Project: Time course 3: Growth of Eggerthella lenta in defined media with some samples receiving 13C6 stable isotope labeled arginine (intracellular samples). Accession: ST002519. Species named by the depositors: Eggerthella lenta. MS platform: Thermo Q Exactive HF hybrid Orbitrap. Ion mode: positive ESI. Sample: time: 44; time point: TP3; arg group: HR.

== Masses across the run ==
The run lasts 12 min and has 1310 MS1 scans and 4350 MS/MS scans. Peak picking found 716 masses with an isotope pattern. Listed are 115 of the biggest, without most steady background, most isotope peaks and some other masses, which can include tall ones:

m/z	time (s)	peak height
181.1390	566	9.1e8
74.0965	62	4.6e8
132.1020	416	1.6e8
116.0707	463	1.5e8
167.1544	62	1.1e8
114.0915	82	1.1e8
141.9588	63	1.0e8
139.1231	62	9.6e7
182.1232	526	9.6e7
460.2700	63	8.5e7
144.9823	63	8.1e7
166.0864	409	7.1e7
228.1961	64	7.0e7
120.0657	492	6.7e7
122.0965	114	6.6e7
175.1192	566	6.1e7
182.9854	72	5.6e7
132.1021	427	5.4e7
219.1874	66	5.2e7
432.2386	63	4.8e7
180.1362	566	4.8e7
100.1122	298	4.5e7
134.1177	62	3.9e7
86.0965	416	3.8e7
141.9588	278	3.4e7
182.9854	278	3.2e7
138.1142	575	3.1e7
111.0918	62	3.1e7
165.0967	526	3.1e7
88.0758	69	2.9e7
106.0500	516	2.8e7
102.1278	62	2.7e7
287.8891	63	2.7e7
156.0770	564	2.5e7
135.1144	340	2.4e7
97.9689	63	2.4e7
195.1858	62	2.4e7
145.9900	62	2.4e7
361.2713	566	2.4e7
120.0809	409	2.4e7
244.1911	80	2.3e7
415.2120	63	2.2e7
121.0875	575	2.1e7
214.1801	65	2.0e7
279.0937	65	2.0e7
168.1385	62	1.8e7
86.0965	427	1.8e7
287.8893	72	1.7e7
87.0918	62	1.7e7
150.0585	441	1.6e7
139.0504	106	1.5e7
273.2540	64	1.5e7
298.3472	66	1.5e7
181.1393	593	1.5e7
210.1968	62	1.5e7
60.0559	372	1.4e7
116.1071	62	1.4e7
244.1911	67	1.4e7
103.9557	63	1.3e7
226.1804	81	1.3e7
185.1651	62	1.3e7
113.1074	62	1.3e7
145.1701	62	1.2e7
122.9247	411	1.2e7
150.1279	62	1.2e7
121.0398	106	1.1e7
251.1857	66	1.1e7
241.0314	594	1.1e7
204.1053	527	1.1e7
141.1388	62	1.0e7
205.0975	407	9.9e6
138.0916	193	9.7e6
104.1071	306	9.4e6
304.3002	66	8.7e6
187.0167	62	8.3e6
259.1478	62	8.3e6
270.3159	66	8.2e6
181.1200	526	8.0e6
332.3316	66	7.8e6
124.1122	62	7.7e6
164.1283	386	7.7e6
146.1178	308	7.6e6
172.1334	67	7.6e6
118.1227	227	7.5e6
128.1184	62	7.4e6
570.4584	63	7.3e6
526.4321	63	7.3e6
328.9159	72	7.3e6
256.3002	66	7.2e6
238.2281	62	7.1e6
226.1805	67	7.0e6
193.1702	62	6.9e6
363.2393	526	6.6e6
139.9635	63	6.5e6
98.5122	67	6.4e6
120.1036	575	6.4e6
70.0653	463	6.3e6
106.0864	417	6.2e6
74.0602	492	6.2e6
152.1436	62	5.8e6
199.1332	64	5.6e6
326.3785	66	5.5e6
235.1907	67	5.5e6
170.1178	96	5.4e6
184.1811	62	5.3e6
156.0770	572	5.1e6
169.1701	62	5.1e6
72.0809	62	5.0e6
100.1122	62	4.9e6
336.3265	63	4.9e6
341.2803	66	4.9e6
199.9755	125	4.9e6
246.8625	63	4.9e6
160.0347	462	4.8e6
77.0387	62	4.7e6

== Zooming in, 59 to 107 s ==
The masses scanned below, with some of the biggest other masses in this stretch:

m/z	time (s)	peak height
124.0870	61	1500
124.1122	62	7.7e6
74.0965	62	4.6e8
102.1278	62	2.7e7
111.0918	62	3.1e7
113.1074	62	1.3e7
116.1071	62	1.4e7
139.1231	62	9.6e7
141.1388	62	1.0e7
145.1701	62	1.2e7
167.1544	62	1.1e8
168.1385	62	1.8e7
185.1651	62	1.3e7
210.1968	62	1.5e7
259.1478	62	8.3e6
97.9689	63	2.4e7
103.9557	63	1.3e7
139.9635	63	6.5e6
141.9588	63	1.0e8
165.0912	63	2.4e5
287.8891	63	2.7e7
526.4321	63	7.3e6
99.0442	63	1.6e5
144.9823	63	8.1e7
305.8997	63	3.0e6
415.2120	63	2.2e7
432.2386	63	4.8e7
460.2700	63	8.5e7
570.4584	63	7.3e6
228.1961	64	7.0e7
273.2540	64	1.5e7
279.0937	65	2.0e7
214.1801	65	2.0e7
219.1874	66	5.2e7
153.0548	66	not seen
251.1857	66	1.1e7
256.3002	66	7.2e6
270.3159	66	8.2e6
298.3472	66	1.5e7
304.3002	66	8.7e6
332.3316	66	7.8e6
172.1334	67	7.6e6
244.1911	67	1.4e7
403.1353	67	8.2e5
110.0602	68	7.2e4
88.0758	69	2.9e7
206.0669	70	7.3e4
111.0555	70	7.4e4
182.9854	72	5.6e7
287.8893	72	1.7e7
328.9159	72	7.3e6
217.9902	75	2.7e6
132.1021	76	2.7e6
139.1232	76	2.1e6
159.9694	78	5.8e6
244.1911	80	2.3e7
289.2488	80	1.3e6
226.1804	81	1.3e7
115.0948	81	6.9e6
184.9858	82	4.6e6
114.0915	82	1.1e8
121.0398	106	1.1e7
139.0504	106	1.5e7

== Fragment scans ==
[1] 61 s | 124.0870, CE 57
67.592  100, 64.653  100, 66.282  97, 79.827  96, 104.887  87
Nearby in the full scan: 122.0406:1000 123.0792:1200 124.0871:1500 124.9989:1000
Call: The ion is C6H10N3+. A better scan would help confirm this. Much of the strong signal is not assigned to this ion.

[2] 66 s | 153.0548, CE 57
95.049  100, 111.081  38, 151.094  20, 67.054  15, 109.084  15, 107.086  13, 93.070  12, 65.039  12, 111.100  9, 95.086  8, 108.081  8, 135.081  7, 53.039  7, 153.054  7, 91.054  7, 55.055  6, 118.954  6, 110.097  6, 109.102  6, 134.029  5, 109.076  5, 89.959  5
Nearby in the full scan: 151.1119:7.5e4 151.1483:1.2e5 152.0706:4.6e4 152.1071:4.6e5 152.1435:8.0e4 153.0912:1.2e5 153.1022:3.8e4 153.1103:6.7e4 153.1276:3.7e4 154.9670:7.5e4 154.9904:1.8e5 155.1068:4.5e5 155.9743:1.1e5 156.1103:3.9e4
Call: C8H9O3+; most likely C8H8O3 as [M+H]+. No structure assigned. Confidence 0.89.
Peaks:
153.054 C8H9O3+ (precursor)
95.049 C6H7O+ (C2H2O2 lost)
91.054 C7H7+ (CH2O3 lost)
67.054 C5H7+ (C3H2O3 lost)
65.039 C5H5+ (C3H4O3 lost)
55.055 C4H7+ (C4H2O3 lost)
53.039 C4H5+

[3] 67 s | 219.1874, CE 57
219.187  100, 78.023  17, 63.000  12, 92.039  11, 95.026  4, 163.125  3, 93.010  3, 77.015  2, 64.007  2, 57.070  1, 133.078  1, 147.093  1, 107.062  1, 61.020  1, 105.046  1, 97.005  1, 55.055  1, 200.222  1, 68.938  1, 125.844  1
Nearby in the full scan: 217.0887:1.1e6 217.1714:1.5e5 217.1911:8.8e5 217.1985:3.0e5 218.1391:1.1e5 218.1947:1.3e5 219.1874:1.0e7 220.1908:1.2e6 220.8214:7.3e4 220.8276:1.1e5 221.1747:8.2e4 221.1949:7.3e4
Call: Likely Tributylphosphine oxide, CCCCP(=O)(CCCC)CCCC (C12H27OP, [M+H]+). Confidence 0.81.
Peaks:
219.187 C12H28OP+ (precursor)
163.125 C8H20OP+ (piece *P(=O)(CCCC)CCCC)
147.093 C7H16OP+ (C5H12 lost)
133.078 C6H14OP+ (C6H14 lost)
107.062 C4H12OP+
105.046 C4H10OP+
77.015 C2H6OP+
63.000 CH4OP+
Chance of each structure for C12H27OP [M+H]+:
Tributylphosphine oxide, CCCCP(=O)(CCCC)CCCC: 81%
none of these: 19%

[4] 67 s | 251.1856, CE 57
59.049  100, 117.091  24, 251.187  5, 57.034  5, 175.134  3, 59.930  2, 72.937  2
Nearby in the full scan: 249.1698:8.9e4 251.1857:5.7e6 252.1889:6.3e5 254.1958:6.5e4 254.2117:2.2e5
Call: Tentatively Tetrapropylene glycol, CC(O)COC(C)COC(C)COC(C)CO (C12H26O5, [M+H]+). Confidence 0.53. Class: Organooxygen compounds.
Peaks:
251.187 C12H27O5+ (precursor)
117.091 C6H13O2+
59.049 C3H7O+
57.034 C3H5O+
Chance of each structure for C12H26O5 [M+H]+:
Tetrapropylene glycol, CC(O)COC(C)COC(C)COC(C)CO: 53%
CC(O)COCC(C)OC(C)COCC(C)O: 7%
1-[2-[2-(2-hydroxypropoxy)propoxy]propoxy]propan-2-ol, CC(O)COCC(C)OCC(C)OCC(C)O: 6%
3-[3-[3-(3-hydroxypropoxy)propoxy]propoxy]propan-1-ol, OCCCOCCCOCCCOCCCO: 4%
none of these: 30%

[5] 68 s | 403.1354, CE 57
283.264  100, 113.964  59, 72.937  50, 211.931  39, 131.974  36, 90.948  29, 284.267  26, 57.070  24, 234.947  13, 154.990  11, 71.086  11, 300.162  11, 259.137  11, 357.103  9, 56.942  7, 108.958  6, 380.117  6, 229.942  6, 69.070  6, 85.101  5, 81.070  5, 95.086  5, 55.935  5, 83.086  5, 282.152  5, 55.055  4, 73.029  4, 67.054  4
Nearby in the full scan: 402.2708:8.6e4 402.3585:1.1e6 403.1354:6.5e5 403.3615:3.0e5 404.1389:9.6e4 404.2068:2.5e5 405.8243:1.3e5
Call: Likely iron adduct ion: FeC16H31N2O4S+. Confidence 0.72.

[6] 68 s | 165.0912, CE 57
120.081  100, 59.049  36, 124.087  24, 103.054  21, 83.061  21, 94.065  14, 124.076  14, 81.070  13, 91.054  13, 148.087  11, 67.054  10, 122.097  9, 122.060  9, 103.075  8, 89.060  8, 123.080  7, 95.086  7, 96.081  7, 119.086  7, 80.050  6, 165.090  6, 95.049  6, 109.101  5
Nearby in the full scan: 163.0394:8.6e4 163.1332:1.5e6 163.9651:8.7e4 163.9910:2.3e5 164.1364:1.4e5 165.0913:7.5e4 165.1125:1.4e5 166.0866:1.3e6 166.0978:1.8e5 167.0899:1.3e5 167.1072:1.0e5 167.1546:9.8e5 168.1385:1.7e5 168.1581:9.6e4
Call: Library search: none. No formula scored well. Low-mass fragments fit 148.087 C8H10N3+, 124.087 C6H10N3+, 124.076 C7H10NO+, 122.060 C7H8NO+, 120.081 C8H10N+, 119.086 C9H11+, 103.054 C8H7+, 96.081 C6H10N+, 95.086 C7H11+, 95.049 C6H7O+, 94.065 C6H8N+, 91.054 C7H7+, 81.070 C6H9+, 67.054 C5H7+, 59.049 C3H7O+. Often a marker: 120.081 (phenylalanine immonium); isomers are possible. The spectrum may be mixed.

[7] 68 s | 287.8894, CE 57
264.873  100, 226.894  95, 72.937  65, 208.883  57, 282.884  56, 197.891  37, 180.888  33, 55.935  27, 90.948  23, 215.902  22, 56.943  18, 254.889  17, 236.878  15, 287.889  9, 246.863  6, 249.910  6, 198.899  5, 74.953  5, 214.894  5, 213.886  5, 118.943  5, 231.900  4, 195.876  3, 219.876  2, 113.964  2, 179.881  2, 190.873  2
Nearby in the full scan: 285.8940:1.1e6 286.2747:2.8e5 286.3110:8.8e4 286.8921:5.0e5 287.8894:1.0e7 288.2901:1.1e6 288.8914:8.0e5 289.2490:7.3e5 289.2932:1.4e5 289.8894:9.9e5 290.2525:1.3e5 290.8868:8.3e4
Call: Likely inorganic or metal-containing ion. Confidence 0.80.

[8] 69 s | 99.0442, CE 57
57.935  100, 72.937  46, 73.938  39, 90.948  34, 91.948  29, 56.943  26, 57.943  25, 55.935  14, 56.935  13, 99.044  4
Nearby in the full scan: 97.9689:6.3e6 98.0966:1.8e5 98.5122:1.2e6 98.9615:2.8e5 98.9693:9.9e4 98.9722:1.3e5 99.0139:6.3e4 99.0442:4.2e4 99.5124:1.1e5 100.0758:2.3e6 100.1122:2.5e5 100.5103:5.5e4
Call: Likely inorganic or metal-containing ion. Confidence 0.80. The spectrum may be mixed.

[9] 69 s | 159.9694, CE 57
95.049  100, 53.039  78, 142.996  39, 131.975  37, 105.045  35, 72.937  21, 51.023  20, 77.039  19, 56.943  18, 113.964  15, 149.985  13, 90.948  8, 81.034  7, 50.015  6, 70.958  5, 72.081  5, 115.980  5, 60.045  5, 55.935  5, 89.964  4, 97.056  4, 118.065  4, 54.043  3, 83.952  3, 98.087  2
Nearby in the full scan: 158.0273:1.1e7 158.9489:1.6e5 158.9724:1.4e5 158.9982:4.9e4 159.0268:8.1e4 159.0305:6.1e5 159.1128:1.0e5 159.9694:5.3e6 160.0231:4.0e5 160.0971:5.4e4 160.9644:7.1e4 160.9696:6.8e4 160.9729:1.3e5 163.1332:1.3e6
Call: Likely iron adduct ion: FeC3H6NO3+. A better scan would help confirm this. Confidence 0.95.

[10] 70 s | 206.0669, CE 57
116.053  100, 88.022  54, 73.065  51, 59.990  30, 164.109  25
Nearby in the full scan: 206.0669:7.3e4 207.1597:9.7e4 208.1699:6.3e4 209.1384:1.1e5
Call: C8H16NOS2+; most likely C8H15NOS2 as [M+H]+. No structure assigned. Confidence 0.74.
Peaks:
116.053 C5H10NS+ (C3H6OS lost)
88.022 C3H6NS+
73.065 C4H9O+
59.990 CH2NS+

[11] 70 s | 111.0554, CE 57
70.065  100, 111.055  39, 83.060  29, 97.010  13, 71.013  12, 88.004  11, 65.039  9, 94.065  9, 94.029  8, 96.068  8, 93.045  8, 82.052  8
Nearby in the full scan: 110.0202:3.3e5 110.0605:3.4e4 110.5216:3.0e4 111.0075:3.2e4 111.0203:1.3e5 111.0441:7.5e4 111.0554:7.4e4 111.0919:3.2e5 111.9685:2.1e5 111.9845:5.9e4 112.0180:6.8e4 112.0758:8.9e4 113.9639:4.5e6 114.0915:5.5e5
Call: The ion is C5H7N2O+. The spectrum may be mixed.

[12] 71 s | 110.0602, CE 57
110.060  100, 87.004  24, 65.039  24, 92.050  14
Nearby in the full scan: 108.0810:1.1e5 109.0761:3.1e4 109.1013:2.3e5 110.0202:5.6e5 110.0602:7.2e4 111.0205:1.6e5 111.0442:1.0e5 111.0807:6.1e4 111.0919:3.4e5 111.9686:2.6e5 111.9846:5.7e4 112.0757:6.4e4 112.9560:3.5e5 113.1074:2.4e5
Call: The ion is C6H8NO+. Confidence 1.00. The spectrum may be mixed.
Peaks:
110.060 C6H8NO+ (precursor)
92.050 C6H6N+ (H2O lost)
65.039 C5H5+ (CH3NO lost)

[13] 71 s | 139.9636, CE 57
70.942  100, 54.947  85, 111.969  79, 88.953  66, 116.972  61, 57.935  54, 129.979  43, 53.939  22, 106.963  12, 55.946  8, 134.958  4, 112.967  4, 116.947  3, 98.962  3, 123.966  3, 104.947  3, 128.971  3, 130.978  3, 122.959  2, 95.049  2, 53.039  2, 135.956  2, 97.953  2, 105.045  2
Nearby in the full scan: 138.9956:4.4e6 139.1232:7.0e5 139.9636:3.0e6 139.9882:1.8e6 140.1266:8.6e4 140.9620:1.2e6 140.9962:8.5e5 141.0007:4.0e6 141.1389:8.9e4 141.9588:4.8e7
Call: Likely inorganic or metal-containing ion. Confidence 0.80.

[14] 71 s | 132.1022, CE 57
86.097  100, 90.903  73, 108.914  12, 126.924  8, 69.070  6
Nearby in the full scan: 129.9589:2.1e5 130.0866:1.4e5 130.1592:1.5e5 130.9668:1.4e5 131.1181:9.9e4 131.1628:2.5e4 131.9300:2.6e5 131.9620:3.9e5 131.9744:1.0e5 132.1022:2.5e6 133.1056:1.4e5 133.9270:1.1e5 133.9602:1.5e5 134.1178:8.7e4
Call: Tentatively Leucine, CC(C)CC(N)C(=O)O or a related isomer (C6H13NO2, [M+H]+). Confidence 0.55. Class: Carboxylic acids and derivatives.
Peaks:
86.097 C5H12N+ (CH2O2 lost)
69.070 C5H9+ (CH5NO2 lost)

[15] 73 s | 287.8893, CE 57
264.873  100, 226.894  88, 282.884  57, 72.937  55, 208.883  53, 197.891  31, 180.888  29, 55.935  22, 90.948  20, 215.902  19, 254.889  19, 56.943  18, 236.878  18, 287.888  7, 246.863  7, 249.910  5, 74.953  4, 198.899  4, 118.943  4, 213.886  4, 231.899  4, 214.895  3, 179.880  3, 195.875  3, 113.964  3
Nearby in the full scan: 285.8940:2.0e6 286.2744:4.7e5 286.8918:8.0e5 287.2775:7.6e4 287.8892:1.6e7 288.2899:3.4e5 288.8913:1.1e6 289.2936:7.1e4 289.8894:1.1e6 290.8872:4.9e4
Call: Likely inorganic or metal-containing ion. Confidence 0.80.

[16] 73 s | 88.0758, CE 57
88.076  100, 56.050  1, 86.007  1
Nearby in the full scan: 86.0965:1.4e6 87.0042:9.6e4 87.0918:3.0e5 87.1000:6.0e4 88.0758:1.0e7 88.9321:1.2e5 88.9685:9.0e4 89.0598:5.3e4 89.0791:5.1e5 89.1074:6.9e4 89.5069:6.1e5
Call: C4H10NO+; most likely C4H9NO as [M+H]+. No structure assigned. A better scan would help confirm this. Confidence 0.87.
Peaks:
88.076 C4H10NO+ (precursor)
56.050 C3H6N+ (CH4O lost)
Chance of each structure for C4H9NO [M+H]+:
Dimethylacetamide, CC(=O)N(C)C: 24%
Isobutyramide, CC(C)C(N)=O: 4%
Butyramide, CCCC(N)=O: 4%
butanal oxime, CCCC=NO: 3%
none of these: 65%

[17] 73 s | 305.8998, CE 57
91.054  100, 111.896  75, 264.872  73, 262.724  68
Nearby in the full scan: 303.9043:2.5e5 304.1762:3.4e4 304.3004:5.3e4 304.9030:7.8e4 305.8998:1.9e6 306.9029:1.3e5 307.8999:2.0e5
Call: Likely inorganic or metal-containing ion. Confidence 0.65.

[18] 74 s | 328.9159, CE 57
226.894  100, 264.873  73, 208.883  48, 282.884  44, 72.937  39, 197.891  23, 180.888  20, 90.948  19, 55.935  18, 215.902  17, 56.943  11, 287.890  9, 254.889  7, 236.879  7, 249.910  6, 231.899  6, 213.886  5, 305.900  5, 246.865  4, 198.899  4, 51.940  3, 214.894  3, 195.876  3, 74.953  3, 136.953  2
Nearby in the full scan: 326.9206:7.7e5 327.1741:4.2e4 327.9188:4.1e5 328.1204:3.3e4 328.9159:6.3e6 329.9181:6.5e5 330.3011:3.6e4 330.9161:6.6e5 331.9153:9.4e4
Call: Likely inorganic or metal-containing ion. Confidence 0.80.

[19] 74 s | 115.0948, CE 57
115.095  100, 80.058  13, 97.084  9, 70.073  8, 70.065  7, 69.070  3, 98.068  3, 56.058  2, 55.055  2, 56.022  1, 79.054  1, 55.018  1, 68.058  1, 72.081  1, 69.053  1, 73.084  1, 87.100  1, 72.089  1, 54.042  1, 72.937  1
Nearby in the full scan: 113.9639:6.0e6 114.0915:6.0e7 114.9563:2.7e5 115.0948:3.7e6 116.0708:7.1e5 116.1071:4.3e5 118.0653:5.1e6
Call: The ion is C6H12NO+. The selected precursor is its M+1 isotope peak.

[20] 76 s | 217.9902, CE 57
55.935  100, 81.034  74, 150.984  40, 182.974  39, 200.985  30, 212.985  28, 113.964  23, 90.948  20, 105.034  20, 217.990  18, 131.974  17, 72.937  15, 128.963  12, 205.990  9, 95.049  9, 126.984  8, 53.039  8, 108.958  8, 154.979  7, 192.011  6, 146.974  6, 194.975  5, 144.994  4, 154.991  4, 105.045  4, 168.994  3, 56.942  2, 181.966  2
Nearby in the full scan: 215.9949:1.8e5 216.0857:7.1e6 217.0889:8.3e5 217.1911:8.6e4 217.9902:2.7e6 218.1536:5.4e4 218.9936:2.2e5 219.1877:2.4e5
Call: Likely inorganic or metal-containing ion. Confidence 0.80.

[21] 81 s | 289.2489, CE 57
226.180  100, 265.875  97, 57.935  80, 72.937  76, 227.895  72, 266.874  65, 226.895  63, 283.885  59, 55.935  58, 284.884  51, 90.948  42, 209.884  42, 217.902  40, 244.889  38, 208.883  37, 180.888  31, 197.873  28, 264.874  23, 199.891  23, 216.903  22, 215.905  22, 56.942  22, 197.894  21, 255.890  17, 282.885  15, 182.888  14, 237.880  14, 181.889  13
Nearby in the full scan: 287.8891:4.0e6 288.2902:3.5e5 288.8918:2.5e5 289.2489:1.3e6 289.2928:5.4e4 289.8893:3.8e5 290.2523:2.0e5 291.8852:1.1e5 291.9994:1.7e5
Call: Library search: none. No formula scored well.

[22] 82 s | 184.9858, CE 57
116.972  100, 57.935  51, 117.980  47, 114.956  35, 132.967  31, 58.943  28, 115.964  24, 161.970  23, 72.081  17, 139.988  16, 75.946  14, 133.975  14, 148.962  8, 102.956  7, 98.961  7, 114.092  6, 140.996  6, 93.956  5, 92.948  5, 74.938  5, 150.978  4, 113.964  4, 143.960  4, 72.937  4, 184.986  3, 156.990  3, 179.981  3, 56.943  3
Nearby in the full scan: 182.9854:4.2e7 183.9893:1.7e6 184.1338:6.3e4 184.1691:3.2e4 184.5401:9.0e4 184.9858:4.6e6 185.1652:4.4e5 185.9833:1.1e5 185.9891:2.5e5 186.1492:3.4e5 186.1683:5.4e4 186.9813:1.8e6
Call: Likely inorganic or metal-containing ion. Confidence 0.80.

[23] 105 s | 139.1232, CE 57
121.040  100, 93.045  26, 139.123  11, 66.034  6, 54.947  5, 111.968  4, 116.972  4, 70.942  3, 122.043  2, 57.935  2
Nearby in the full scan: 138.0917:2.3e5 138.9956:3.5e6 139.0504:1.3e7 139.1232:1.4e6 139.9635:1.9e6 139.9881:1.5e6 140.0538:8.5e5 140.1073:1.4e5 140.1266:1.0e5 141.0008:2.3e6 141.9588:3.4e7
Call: Tentative composition C8H15N2+. A better scan would help confirm this. Much of the strong signal is not assigned to this ion. The spectrum may be mixed.

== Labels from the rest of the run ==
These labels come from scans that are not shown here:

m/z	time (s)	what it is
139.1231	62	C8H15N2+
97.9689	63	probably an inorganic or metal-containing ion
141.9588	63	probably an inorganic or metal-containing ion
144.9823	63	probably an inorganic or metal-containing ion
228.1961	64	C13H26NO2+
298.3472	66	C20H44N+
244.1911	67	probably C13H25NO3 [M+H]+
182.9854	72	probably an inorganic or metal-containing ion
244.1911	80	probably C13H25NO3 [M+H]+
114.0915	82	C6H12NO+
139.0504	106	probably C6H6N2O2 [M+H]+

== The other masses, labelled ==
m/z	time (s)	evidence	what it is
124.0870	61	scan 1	probably C6H10N3+ (the spectrum may be mixed)
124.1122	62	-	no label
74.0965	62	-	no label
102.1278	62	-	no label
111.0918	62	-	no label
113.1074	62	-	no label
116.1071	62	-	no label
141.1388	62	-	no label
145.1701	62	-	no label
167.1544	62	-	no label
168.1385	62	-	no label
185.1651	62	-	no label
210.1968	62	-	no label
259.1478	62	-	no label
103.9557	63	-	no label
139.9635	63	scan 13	probably an inorganic or metal-containing ion
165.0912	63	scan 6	no label
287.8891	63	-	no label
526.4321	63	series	probably a PEG-type polymer or detergent, one of a series 44.026 Da apart in neutral mass
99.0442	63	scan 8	probably an inorganic or metal-containing ion
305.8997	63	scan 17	probably an inorganic or metal-containing ion
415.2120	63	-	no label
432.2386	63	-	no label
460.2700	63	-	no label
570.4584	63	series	probably a PEG-type polymer or detergent, one of a series 44.026 Da apart in neutral mass
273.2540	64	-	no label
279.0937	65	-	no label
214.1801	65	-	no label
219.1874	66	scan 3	likely Tributylphosphine oxide, C12H27OP [M+H]+, usually a lab contaminant
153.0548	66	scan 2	probably C8H8O3 [M+H]+ (not in the survey scan, so doubtful)
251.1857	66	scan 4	tentatively Tetrapropylene glycol, C12H26O5 [M+H]+, usually a lab contaminant
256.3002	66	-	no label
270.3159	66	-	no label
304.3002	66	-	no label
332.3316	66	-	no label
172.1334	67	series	probably a PEG-type polymer or detergent, one of a series 44.026 Da apart in neutral mass
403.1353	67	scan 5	probably an iron adduct ion
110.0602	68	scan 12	C6H8NO+ (the spectrum may be mixed)
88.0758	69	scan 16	probably C4H9NO [M+H]+
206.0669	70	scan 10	probably C8H15NOS2 [M+H]+
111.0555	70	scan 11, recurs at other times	probably C5H7N2O+ (the spectrum may be mixed) (perhaps background, or a peak's tail)
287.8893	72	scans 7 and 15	probably an inorganic or metal-containing ion
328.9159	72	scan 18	probably an inorganic or metal-containing ion
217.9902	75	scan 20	probably an inorganic or metal-containing ion
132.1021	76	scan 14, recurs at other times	tentatively Leucine or an isomer, C6H13NO2 [M+H]+ (perhaps background, or a peak's tail)
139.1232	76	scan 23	tentatively C8H15N2+ (the spectrum may be mixed)
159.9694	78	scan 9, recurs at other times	probably an iron adduct ion (perhaps background, or a peak's tail)
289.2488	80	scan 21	no label
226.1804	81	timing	probably [M+H-H2O]+ of the molecule that gives 244.1911 (C13H25NO3)
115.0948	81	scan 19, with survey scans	probably an isotope peak of 114.0915
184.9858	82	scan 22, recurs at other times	probably an inorganic or metal-containing ion (perhaps background, or a peak's tail)
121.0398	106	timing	probably [M+H-H2O]+ of the molecule that gives 139.0504 (C6H6N2O2)

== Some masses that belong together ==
- At 80 s, 2 masses probably come from one molecule, C13H25NO3: 244.1911 [M+H]+ and 226.1804 [M+H-H2O]+.
- At 106 s, 2 masses probably come from one molecule, C6H6N2O2: 139.0504 [M+H]+ and 121.0398 [M+H-H2O]+.